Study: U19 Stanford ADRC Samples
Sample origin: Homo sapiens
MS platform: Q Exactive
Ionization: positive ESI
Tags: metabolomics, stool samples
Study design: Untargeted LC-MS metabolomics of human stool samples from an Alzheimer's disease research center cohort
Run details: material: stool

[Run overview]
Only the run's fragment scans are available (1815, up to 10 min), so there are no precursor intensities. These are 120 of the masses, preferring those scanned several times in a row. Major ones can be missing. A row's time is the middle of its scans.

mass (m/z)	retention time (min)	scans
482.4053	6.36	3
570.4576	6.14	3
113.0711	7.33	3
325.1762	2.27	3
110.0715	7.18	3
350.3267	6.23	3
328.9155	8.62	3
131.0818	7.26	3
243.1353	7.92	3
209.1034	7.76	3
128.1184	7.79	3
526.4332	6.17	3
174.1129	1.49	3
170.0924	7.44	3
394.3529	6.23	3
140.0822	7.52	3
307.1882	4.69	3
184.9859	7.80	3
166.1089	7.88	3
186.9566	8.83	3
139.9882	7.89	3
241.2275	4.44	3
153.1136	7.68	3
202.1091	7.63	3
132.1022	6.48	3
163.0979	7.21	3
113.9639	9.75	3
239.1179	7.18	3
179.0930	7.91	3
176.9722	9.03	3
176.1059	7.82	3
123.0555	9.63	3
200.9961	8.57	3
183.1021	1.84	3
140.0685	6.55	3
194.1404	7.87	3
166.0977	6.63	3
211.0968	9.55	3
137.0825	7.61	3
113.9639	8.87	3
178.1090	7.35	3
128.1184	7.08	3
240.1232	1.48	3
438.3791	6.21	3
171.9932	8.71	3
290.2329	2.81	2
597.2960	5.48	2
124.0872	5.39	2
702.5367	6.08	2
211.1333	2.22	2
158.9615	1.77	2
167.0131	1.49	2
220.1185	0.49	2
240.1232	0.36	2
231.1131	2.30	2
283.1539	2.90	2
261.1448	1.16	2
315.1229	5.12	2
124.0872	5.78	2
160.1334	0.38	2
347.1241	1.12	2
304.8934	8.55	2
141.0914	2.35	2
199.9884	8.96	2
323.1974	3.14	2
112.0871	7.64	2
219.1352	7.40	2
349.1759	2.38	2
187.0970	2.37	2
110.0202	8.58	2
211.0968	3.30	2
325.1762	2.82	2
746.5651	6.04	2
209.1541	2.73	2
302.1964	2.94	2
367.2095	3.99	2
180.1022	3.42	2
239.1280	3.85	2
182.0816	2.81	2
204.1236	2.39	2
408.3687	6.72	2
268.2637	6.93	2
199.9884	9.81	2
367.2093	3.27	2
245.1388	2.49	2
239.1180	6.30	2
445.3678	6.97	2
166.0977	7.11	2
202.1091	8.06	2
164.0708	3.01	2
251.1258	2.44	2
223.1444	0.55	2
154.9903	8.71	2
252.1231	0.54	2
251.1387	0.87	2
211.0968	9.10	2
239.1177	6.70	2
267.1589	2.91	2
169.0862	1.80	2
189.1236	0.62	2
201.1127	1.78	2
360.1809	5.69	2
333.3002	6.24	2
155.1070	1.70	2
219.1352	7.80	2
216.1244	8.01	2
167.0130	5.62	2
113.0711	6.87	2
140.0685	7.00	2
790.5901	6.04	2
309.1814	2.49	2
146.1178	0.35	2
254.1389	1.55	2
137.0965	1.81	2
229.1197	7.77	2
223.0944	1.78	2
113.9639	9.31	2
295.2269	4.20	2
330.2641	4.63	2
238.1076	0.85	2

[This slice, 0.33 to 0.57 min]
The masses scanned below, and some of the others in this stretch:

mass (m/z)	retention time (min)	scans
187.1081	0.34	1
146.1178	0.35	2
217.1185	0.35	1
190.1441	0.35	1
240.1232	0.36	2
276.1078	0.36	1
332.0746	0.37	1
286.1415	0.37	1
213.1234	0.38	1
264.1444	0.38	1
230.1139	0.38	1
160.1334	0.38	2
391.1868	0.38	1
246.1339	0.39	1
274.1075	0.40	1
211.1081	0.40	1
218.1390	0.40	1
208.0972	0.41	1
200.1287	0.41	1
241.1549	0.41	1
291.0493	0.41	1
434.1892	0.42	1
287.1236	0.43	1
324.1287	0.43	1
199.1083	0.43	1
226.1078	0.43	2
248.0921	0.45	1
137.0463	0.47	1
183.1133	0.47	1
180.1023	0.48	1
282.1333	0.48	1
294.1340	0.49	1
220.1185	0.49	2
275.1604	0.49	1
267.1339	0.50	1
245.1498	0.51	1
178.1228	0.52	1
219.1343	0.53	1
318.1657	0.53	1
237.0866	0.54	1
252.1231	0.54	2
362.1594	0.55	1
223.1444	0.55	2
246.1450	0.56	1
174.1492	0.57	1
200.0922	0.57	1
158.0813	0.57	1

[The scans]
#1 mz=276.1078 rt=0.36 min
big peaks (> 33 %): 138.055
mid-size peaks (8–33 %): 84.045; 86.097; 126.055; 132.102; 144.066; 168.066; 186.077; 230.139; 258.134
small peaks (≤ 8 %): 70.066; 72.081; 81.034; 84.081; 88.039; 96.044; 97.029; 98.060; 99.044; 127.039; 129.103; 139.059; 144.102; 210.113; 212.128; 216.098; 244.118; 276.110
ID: Tentatively N-Acetylmuramic Acid, CC(=O)NC1C(O)OC(CO)C(O)C1OC(C)C(=O)O (C11H19NO8, [M+H-H2O]+). Likely class: Organooxygen compounds.
Peak formulas, by exact mass:
- 70.066 = C4H8N+
- 81.034 = C5H5O+
- 84.045 = C4H6NO+
- 84.081 = C5H10N+
- 86.097 = C5H12N+
- 88.039 = C3H6NO2+
- 96.044 = C5H6NO+
- 97.029 = C5H5O2+
- 98.060 = C5H8NO+
- 126.055 = C6H8NO2+
- 127.039 = C6H7O3+
- 132.102 = C6H14NO2+
- 138.055 = C7H8NO2+
- 144.066 = C6H10NO3+
- 144.102 = C7H14NO2+
- 168.066 = C8H10NO3+
- 186.077 = C8H12NO4+ (loss of C3H6O3)
- 276.110 = C11H18NO7+ (precursor)
Possible structures (probability):
- 0.69 N-Acetylmuramic Acid, CC(=O)NC1C(O)OC(CO)C(O)C1OC(C)C(=O)O as [M+H-H2O]+
- 0.17 CC(O)=NC1C2OCC(O2)C(O)C1OC(C)C(=O)O as [M+H]+
- 0.14 none of these

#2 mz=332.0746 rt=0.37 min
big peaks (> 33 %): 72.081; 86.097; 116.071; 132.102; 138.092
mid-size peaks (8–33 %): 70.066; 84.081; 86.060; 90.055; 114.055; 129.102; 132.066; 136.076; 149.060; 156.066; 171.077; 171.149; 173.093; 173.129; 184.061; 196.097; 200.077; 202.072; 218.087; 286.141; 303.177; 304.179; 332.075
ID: By mass alone: 173.093 C7H13N2O3+, 171.077 C7H11N2O3+, 156.066 C7H10NO3+, 138.092 C8H12NO+, 136.076 C8H10NO+, 132.102 C6H14NO2+, 132.066 C5H10NO3+, 129.102 C6H13N2O+, 116.071 C5H10NO2+, 114.055 C5H8NO2+, 90.055 C3H8NO2+, 86.097 C5H12N+, 86.060 C4H8NO+, 84.081 C5H10N+, 72.081 C4H10N+, 70.066 C4H8N+. Formula candidates: C9H19NO10P+ 0.43. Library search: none.

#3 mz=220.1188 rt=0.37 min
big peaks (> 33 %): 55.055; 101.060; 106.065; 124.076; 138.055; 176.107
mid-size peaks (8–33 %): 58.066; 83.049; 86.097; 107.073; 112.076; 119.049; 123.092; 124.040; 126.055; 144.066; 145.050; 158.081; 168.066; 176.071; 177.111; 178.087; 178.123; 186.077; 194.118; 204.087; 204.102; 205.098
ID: Ion formula probably C10H14N5O+. This scan alone may not settle the call.

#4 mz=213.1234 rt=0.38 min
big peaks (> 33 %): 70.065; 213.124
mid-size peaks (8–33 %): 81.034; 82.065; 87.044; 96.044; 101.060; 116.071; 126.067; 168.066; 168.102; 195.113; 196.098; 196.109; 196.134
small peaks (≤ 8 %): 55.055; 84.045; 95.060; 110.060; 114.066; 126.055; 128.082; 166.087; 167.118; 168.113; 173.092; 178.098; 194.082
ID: Likely formula C10H16N2O3 ([M+H]+, ion C10H17N2O3+). Likely class: Carboxylic acids and derivatives.
Peak formulas, by exact mass:
- 55.055 = C4H7+
- 70.065 = C4H8N+
- 81.034 = C5H5O+
- 82.065 = C5H8N+
- 84.045 = C4H6NO+
- 87.044 = C4H7O2+
- 95.060 = C5H7N2+
- 96.044 = C5H6NO+
- 101.060 = C5H9O2+
- 110.060 = C6H8NO+
- 116.071 = C5H10NO2+ (loss of C5H7NO)
- 126.055 = C6H8NO2+ (loss of C4H9NO)
- 166.087 = C9H12NO2+ (loss of CH5NO)
- 167.118 = C9H15N2O+ (loss of CH2O2)
- 168.066 = C8H10NO3+ (loss of C2H7N)
- 168.102 = C9H14NO2+ (loss of CH3NO)
- 173.092 = C7H13N2O3+ (loss of C3H4)
- 195.113 = C10H15N2O2+ (loss of H2O)
- 196.098 = C10H14NO3+ (loss of NH3)
- 213.124 = C10H17N2O3+ (precursor)

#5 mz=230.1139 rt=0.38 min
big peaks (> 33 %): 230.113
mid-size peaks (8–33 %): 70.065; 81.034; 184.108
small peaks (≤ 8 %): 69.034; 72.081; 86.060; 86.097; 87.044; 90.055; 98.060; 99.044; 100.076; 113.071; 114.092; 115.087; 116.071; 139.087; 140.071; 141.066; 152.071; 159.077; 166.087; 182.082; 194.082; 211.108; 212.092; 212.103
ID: Likely formula C9H15N3O4 ([M+H]+, ion C9H16N3O4+).
Peak formulas, by exact mass:
- 69.034 = C4H5O+
- 70.065 = C4H8N+
- 72.081 = C4H10N+
- 81.034 = C5H5O+
- 86.060 = C4H8NO+
- 86.097 = C5H12N+
- 87.044 = C4H7O2+
- 90.055 = C3H8NO2+
- 98.060 = C5H8NO+
- 99.044 = C5H7O2+
- 100.076 = C5H10NO+
- 113.071 = C5H9N2O+
- 114.092 = C6H12NO+
- 115.087 = C5H11N2O+
- 116.071 = C5H10NO2+
- 139.087 = C7H11N2O+ (loss of C2H5NO3)
- 140.071 = C7H10NO2+ (loss of C2H6N2O2)
- 141.066 = C6H9N2O2+ (loss of C3H7NO2)
- 152.071 = C8H10NO2+ (loss of CH6N2O2)
- 159.077 = C6H11N2O3+ (loss of C3H5NO)
- 184.108 = C8H14N3O2+ (loss of CH2O2)
- 212.103 = C9H14N3O3+ (loss of H2O)
- 230.113 = C9H16N3O4+ (precursor)

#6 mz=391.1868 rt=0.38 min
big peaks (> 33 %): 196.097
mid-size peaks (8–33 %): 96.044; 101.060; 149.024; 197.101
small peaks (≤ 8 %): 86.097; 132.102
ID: Ion formula probably C20H27N2O6+.
Peak formulas, by exact mass:
- 86.097 = C5H12N+
- 96.044 = C5H6NO+
- 101.060 = C5H9O2+
- 132.102 = C6H14NO2+
- 149.024 = C8H5O3+
- 196.097 = C10H14NO3+

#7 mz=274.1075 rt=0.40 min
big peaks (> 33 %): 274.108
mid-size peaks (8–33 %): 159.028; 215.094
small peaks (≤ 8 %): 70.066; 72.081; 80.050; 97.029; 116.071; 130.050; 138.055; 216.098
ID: By mass alone: 138.055 C7H8NO2+, 130.050 C5H8NO3+. No formula scored well. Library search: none.

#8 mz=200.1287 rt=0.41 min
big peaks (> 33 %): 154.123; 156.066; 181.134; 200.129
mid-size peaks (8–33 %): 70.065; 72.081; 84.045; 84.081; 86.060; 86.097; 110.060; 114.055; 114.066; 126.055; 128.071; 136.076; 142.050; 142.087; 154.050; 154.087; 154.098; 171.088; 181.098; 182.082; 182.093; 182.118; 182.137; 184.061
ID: Likely formula C10H17NO3 ([M+H]+, ion C10H18NO3+).
Peak formulas, by exact mass:
- 70.065 = C4H8N+
- 72.081 = C4H10N+
- 84.045 = C4H6NO+
- 84.081 = C5H10N+
- 86.060 = C4H8NO+
- 86.097 = C5H12N+
- 110.060 = C6H8NO+ (loss of C4H10O2)
- 114.055 = C5H8NO2+ (loss of C5H10O)
- 126.055 = C6H8NO2+ (loss of C4H10O)
- 128.071 = C6H10NO2+ (loss of C4H8O)
- 136.076 = C8H10NO+
- 142.050 = C6H8NO3+ (loss of C4H10)
- 142.087 = C7H12NO2+ (loss of C3H6O)
- 154.087 = C8H12NO2+ (loss of C2H6O)
- 154.123 = C9H16NO+ (loss of CH2O2)
- 156.066 = C7H10NO3+ (loss of C3H8)
- 182.118 = C10H16NO2+ (loss of H2O)
- 200.129 = C10H18NO3+ (precursor)

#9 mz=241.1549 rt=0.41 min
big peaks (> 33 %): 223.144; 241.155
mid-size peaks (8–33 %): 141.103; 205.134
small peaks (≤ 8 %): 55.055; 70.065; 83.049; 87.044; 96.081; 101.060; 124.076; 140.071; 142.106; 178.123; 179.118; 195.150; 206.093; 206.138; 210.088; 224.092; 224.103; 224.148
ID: The ion is C12H21N2O3+.
Peak formulas, by exact mass:
- 55.055 = C4H7+
- 70.065 = C4H8N+
- 96.081 = C6H10N+
- 101.060 = C5H9O2+
- 124.076 = C7H10NO+
- 140.071 = C7H10NO2+
- 141.103 = C7H13N2O+
- 179.118 = C10H15N2O+ (loss of C2H6O2)
- 195.150 = C11H19N2O+ (loss of CH2O2)
- 205.134 = C12H17N2O+ (loss of 2 H2O)
- 223.144 = C12H19N2O2+ (loss of H2O)
- 241.155 = C12H21N2O3+ (precursor)
Possible structures for C12H20N2O3 [M+H]+ (probability):
- 0.18 O=C(O)CCCCN1CCCC2C(=O)NCC21
- 0.82 none of these

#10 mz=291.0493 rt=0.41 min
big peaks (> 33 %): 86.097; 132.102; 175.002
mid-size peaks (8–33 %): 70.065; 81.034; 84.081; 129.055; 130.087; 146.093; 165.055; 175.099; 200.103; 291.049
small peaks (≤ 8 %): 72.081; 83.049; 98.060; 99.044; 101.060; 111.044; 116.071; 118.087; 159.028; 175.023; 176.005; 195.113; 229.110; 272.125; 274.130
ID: [M+K]+ of C10H12N4O4; a weak lead is Deoxyinosine, O=c1[nH]cnc2c1ncn2C1CC(O)C(CO)O1 or something close to it. Another ion of the same compound would help confirm this.
Peak formulas, by exact mass:
- 70.065 = C4H8N+
- 72.081 = C4H10N+
- 81.034 = C5H5O+
- 83.049 = C5H7O+
- 84.081 = C5H10N+
- 98.060 = C5H8NO+
- 99.044 = C5H7O2+
- 101.060 = C5H9O2+
- 111.044 = C6H7O2+
- 116.071 = C5H10NO2+
- 129.055 = C6H9O3+
- 291.049 = C10H12KN4O4+ (precursor)

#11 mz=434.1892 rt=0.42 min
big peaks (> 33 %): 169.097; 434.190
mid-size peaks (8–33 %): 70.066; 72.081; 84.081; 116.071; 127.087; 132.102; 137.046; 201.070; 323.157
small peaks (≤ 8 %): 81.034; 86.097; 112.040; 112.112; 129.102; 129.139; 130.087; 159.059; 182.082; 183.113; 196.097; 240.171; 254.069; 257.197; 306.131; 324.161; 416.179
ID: Likely formula C17H31N5O4S2 ([M+H]+, ion C17H32N5O4S2+). This scan alone may not settle the call.
Peak formulas, by exact mass:
- 70.066 = C4H8N+
- 72.081 = C4H10N+
- 81.034 = C5H5O+
- 84.081 = C5H10N+
- 86.097 = C5H12N+
- 112.040 = C5H6NO2+
- 112.112 = C7H14N+
- 116.071 = C5H10NO2+
- 127.087 = C6H11N2O+
- 129.102 = C6H13N2O+
- 129.139 = C7H17N2+
- 130.087 = C6H12NO2+
- 132.102 = C6H14NO2+
- 159.059 = C6H11N2OS+
- 169.097 = C8H13N2O2+
- 182.082 = C9H12NO3+
- 183.113 = C9H15N2O2+
- 196.097 = C10H14NO3+
- 240.171 = C12H22N3O2+
- 257.197 = C12H25N4O2+
- 306.131 = C12H24N3O2S2+
- 323.157 = C12H27N4O2S2+
- 416.179 = C17H30N5O3S2+ (loss of H2O)
- 434.190 = C17H32N5O4S2+ (precursor)

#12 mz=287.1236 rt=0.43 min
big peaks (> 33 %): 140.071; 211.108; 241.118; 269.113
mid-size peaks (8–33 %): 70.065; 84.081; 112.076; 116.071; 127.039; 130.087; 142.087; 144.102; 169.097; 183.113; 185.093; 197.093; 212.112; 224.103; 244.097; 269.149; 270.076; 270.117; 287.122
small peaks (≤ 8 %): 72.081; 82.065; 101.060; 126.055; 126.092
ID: Likely formula C12H18N2O6 ([M+H]+, ion C12H19N2O6+).
Peak formulas, by exact mass:
- 70.065 = C4H8N+
- 72.081 = C4H10N+
- 82.065 = C5H8N+
- 84.081 = C5H10N+
- 101.060 = C5H9O2+
- 112.076 = C6H10NO+
- 116.071 = C5H10NO2+
- 126.055 = C6H8NO2+
- 126.092 = C7H12NO+
- 127.039 = C6H7O3+
- 130.087 = C6H12NO2+
- 140.071 = C7H10NO2+
- 142.087 = C7H12NO2+
- 144.102 = C7H14NO2+
- 169.097 = C8H13N2O2+
- 183.113 = C9H15N2O2+
- 185.093 = C8H13N2O3+
- 197.093 = C9H13N2O3+ (loss of C3H6O3)
- 211.108 = C10H15N2O3+ (loss of C2H4O3)
- 241.118 = C11H17N2O4+ (loss of CH2O2)
- 269.113 = C12H17N2O5+ (loss of H2O)
- 287.122 = C12H19N2O6+ (precursor)

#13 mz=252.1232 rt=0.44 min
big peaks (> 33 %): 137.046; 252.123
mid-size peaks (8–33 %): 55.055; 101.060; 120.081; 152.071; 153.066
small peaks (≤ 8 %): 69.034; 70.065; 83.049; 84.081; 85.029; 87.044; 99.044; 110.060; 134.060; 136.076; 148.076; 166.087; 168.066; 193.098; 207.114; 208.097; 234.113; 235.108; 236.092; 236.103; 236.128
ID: The ion is C13H18NO4+.

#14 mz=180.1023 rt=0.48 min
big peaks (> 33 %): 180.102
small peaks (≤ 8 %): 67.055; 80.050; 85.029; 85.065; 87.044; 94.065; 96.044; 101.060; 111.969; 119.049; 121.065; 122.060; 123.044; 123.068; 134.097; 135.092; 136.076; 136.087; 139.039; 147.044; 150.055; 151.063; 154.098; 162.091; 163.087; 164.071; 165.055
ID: The ion is C10H14NO2+.
Peak formulas, by exact mass:
- 67.055 = C5H7+
- 80.050 = C5H6N+
- 85.029 = C4H5O2+ (loss of C6H9N)
- 85.065 = C5H9O+ (loss of C5H5NO)
- 87.044 = C4H7O2+ (loss of C6H7N)
- 94.065 = C6H8N+ (loss of C4H6O2)
- 96.044 = C5H6NO+ (loss of C5H8O)
- 101.060 = C5H9O2+ (loss of C5H5N)
- 119.049 = C8H7O+ (loss of C2H7NO)
- 121.065 = C8H9O+ (loss of C2H5NO)
- 122.060 = C7H8NO+ (loss of C3H6O)
- 123.044 = C7H7O2+ (loss of C3H7N)
- 134.097 = C9H12N+ (loss of CH2O2)
- 136.076 = C8H10NO+ (loss of C2H4O)
- 150.055 = C8H8NO2+ (loss of C2H6)
- 151.063 = C8H9NO2+•
- 162.091 = C10H12NO+ (loss of H2O)
- 164.071 = C9H10NO2+ (loss of CH4)
- 180.102 = C10H14NO2+ (precursor)

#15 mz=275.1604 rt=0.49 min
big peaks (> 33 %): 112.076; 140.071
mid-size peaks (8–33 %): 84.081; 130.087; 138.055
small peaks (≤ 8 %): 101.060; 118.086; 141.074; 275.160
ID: Likely formula C12H22N2O5 ([M+H]+, ion C12H23N2O5+). Likely class: Carboxylic acids and derivatives.
Peak formulas, by exact mass:
- 84.081 = C5H10N+
- 101.060 = C5H9O2+
- 112.076 = C6H10NO+
- 130.087 = C6H12NO2+
- 138.055 = C7H8NO2+
- 140.071 = C7H10NO2+
- 275.160 = C12H23N2O5+ (precursor)

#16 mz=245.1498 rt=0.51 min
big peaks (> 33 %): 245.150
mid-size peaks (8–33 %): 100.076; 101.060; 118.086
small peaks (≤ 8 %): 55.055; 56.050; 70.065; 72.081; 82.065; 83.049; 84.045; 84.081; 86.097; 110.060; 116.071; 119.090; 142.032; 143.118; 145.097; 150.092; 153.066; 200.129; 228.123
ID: The ion is C11H21N2O4+.
Peak formulas, by exact mass:
- 55.055 = C4H7+
- 70.065 = C4H8N+
- 72.081 = C4H10N+
- 83.049 = C5H7O+
- 84.045 = C4H6NO+
- 84.081 = C5H10N+
- 86.097 = C5H12N+
- 100.076 = C5H10NO+
- 101.060 = C5H9O2+
- 118.086 = C5H12NO2+
- 143.118 = C7H15N2O+
- 145.097 = C6H13N2O2+
- 200.129 = C10H18NO3+ (loss of CH3NO)
- 245.150 = C11H21N2O4+ (precursor)

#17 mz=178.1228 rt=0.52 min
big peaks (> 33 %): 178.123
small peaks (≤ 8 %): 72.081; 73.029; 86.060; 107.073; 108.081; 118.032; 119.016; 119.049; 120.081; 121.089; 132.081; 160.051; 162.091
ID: The ion is C11H16NO+.
Peak formulas, by exact mass:
- 72.081 = C4H10N+
- 86.060 = C4H8NO+ (loss of C7H8)
- 107.073 = C7H9N+•
- 108.081 = C7H10N+ (loss of C4H6O)
- 119.049 = C8H7O+ (loss of C3H9N)
- 120.081 = C8H10N+ (loss of C3H6O)
- 121.089 = C8H11N+•
- 132.081 = C9H10N+ (loss of C2H6O)
- 162.091 = C10H12NO+ (loss of CH4)
- 178.123 = C11H16NO+ (precursor)

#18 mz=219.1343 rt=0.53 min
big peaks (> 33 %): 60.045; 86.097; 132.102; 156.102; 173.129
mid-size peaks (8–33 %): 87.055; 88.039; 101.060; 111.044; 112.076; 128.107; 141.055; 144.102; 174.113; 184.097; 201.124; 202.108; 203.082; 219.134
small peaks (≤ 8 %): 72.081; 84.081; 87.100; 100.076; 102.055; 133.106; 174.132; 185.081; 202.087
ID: Likely formula C9H18N2O4 ([M+H]+, ion C9H19N2O4+). Likely class: Carboxylic acids and derivatives.
Peak formulas, by exact mass:
- 60.045 = C2H6NO+
- 72.081 = C4H10N+
- 84.081 = C5H10N+
- 86.097 = C5H12N+
- 87.055 = C3H7N2O+
- 88.039 = C3H6NO2+
- 100.076 = C5H10NO+
- 101.060 = C5H9O2+
- 102.055 = C4H8NO2+
- 111.044 = C6H7O2+
- 112.076 = C6H10NO+
- 128.107 = C7H14NO+ (loss of C2H5NO3)
- 132.102 = C6H14NO2+ (loss of C3H5NO2)
- 141.055 = C7H9O3+
- 144.102 = C7H14NO2+ (loss of C2H5NO2)
- 156.102 = C8H14NO2+ (loss of CH5NO2)
- 173.129 = C8H17N2O2+ (loss of CH2O2)
- 174.113 = C8H16NO3+ (loss of CH3NO)
- 184.097 = C9H14NO3+ (loss of H2O + NH3)
- 201.124 = C9H17N2O3+ (loss of H2O)
- 202.108 = C9H16NO4+ (loss of NH3)
- 219.134 = C9H19N2O4+ (precursor)
Possible structures for C9H18N2O4 [M+H]+ (probability):
- 0.06 Ser-Ile, CCC(C)C(NC(=O)C(N)CO)C(=O)O
- 0.05 Serylleucine, CC(C)CC(NC(=O)C(N)CO)C(=O)O
- 0.89 none of these

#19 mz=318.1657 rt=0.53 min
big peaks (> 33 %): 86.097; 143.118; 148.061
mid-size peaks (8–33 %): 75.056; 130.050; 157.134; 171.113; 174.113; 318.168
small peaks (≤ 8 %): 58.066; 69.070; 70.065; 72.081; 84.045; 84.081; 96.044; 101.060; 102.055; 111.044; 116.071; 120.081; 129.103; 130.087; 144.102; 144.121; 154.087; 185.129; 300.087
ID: Likely formula C13H23N3O6 ([M+H]+, ion C13H24N3O6+).
Peak formulas, by exact mass:
- 58.066 = C3H8N+
- 70.065 = C4H8N+
- 72.081 = C4H10N+
- 75.056 = C2H7N2O+
- 84.045 = C4H6NO+
- 84.081 = C5H10N+
- 86.097 = C5H12N+
- 96.044 = C5H6NO+
- 101.060 = C5H9O2+
- 102.055 = C4H8NO2+
- 111.044 = C6H7O2+
- 116.071 = C5H10NO2+
- 120.081 = C8H10N+
- 130.050 = C5H8NO3+
- 130.087 = C6H12NO2+
- 143.118 = C7H15N2O+
- 144.102 = C7H14NO2+
- 148.061 = C5H10NO4+
- 157.134 = C8H17N2O+
- 171.113 = C8H15N2O2+
- 174.113 = C8H16NO3+
- 185.129 = C9H17N2O2+
- 318.168 = C13H24N3O6+ (precursor)

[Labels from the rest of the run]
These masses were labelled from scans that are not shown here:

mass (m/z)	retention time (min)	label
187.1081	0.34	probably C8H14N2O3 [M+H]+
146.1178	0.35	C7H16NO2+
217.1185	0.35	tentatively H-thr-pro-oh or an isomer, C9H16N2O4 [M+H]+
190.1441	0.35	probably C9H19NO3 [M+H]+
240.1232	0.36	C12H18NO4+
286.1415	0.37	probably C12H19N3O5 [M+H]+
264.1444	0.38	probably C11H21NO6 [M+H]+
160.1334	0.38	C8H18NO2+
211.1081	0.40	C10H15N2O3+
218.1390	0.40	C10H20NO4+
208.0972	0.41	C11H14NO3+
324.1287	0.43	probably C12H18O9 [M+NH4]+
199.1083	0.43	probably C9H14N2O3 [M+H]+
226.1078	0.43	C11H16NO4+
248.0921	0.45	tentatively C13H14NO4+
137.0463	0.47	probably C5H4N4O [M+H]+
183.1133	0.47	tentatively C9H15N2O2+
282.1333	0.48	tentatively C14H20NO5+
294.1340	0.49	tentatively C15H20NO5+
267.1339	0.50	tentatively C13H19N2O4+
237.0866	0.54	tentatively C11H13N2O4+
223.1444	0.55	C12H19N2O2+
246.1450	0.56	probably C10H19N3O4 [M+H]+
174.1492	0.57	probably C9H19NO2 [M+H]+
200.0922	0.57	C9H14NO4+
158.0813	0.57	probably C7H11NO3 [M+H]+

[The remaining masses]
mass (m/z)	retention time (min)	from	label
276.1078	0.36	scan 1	tentatively N-Acetylmuramic Acid, C11H19NO8 [M+H-H2O]+
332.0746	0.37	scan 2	unknown
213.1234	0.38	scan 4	probably C10H16N2O3 [M+H]+
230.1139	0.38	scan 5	probably C9H15N3O4 [M+H]+
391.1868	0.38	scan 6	tentatively C20H27N2O6+
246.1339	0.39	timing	probably [M+H-H2O]+ of the molecule that gives 264.1444 (C11H21NO6)
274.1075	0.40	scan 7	unknown
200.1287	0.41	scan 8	probably C10H17NO3 [M+H]+
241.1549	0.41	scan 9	C12H21N2O3+
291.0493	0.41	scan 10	tentatively Deoxyinosine or an isomer, C10H12N4O4 [M+K]+
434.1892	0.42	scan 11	probably C17H31N5O4S2 [M+H]+
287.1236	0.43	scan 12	probably C12H18N2O6 [M+H]+
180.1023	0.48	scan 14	C10H14NO2+
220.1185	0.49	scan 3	tentatively C10H14N5O+
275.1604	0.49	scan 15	probably C12H22N2O5 [M+H]+
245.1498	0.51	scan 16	C11H21N2O4+
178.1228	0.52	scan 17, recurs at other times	C11H16NO+ (perhaps background, or a peak's tail)
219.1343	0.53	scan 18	probably C9H18N2O4 [M+H]+
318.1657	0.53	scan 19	probably C13H23N3O6 [M+H]+
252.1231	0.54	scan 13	probably C13H18NO4+
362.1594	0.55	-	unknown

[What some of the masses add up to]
- At 0.38 min, 2 masses probably come from one molecule, C11H21NO6: 264.1444 [M+H]+ and 246.1339 [M+H-H2O]+.